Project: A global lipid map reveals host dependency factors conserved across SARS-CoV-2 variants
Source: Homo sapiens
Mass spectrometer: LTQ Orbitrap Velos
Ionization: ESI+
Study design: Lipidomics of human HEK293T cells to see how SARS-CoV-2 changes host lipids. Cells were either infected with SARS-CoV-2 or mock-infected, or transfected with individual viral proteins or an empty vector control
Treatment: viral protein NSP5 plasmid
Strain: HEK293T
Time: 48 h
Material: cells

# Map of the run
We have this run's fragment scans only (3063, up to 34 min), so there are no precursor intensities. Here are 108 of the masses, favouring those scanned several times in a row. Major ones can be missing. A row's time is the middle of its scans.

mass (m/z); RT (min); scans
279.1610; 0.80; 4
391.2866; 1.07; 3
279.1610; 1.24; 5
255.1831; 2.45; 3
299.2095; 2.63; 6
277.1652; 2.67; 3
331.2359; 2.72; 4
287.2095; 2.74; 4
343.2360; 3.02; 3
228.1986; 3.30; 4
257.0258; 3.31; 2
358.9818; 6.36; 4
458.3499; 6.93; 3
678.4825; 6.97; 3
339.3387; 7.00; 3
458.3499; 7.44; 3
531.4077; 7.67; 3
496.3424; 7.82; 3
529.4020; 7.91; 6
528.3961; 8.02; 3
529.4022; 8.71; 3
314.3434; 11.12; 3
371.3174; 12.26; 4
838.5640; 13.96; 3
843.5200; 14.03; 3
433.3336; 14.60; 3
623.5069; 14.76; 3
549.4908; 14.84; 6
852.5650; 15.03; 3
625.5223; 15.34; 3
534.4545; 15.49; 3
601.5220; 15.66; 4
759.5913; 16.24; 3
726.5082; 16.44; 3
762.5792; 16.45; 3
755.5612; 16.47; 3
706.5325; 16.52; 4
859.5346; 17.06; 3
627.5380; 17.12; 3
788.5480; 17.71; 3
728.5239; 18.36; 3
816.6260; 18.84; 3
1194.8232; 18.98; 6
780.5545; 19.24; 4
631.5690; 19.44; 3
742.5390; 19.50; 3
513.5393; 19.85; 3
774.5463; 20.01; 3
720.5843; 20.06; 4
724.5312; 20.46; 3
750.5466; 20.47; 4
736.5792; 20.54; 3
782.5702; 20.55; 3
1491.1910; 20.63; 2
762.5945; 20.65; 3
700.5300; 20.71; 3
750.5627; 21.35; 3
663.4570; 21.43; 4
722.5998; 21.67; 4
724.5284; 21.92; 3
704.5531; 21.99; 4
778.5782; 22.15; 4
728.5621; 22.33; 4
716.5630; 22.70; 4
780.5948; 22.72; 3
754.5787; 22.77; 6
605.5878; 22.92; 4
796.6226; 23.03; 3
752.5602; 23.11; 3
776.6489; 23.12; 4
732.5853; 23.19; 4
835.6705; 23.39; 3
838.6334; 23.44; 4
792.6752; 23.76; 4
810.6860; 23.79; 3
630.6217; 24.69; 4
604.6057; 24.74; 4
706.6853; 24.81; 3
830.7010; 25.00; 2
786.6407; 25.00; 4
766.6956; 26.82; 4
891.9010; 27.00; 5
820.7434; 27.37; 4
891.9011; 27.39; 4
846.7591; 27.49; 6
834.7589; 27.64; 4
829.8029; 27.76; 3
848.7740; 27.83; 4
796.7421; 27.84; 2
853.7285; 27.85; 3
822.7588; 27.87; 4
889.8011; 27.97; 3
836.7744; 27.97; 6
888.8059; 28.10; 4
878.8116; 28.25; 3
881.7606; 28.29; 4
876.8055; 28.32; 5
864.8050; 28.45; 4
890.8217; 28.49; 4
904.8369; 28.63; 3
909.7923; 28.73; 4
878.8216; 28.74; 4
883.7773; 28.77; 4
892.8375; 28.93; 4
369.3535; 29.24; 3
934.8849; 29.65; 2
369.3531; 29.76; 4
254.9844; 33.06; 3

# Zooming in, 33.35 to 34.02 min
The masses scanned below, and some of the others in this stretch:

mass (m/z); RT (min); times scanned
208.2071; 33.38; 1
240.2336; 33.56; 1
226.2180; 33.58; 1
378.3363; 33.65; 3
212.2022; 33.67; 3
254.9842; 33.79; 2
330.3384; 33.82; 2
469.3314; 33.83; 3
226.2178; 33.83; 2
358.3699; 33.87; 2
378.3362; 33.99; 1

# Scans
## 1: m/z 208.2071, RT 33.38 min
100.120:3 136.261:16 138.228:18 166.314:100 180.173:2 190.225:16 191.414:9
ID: Best ion formula, uncertain: C14H26N+. Some main peaks are unassigned, so the spectrum may be mixed.

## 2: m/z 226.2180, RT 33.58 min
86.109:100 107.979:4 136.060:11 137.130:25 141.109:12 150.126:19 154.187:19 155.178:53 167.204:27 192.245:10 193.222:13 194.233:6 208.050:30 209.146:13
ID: Best ion formula, uncertain: C14H28NO+. Some main peaks are unassigned, so the spectrum may be mixed.

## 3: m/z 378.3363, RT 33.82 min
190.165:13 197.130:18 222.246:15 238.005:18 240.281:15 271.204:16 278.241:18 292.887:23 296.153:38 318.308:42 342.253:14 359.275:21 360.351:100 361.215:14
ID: Best ion formula, uncertain: C22H45NNaO2+. Another ion of the same compound would help confirm this. Some main peaks are unassigned, so the spectrum may be mixed.

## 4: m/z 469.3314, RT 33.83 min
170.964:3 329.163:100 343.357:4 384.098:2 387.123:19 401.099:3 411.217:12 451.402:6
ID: Best ion formula, uncertain: C28H46NaO4+. This scan alone may not settle the call. Some main peaks are unassigned, so the spectrum may be mixed.

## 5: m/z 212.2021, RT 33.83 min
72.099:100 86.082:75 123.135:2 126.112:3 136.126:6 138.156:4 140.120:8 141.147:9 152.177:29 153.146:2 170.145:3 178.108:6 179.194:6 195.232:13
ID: Best ion formula, uncertain: C13H26NO+. Some main peaks are unassigned, so the spectrum may be mixed.

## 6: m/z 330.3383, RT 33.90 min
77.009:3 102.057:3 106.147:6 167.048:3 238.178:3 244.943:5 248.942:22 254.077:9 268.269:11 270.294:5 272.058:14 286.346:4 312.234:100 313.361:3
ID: Best ion formula, uncertain: C20H44NO2+. Some main peaks are unassigned, so the spectrum may be mixed.

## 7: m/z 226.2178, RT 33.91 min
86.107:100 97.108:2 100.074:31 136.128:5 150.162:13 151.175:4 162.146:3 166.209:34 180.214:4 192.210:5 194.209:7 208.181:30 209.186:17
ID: Best ion formula, uncertain: C14H28NO+. This scan alone may not settle the call. Some main peaks are unassigned, so the spectrum may be mixed.

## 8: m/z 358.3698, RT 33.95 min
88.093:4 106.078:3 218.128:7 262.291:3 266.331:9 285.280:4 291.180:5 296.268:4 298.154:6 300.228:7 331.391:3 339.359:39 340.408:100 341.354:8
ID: Best ion formula, uncertain: C22H48NO2+.

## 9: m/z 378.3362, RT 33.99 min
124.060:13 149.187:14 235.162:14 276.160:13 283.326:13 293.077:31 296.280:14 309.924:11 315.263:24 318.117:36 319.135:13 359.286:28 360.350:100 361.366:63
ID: Best ion formula, uncertain: C22H45NNaO2+. Another ion of the same compound would help confirm this. Some main peaks are unassigned, so the spectrum may be mixed.

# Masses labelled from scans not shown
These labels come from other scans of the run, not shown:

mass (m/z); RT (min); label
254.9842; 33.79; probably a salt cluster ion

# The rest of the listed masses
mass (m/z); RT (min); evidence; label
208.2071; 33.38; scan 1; tentatively C14H26N+ (the spectrum may be mixed)
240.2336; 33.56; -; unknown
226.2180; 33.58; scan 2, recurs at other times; tentatively C14H28NO+ (the spectrum may be mixed) (perhaps background, or a peak's tail)
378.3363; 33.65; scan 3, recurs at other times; tentatively C22H45NNaO2+ (the spectrum may be mixed) (perhaps background, or a peak's tail)
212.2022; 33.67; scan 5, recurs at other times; tentatively C13H26NO+ (the spectrum may be mixed) (perhaps background, or a peak's tail)
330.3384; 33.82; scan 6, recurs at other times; tentatively C20H44NO2+ (the spectrum may be mixed) (perhaps background, or a peak's tail)
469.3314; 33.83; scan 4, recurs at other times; tentatively C28H46NaO4+ (the spectrum may be mixed) (perhaps background, or a peak's tail)
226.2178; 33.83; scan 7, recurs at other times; tentatively C14H28NO+ (the spectrum may be mixed) (perhaps background, or a peak's tail)
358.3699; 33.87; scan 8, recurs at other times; tentatively C22H48NO2+ (perhaps background, or a peak's tail)
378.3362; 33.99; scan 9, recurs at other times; tentatively C22H45NNaO2+ (the spectrum may be mixed) (perhaps background, or a peak's tail)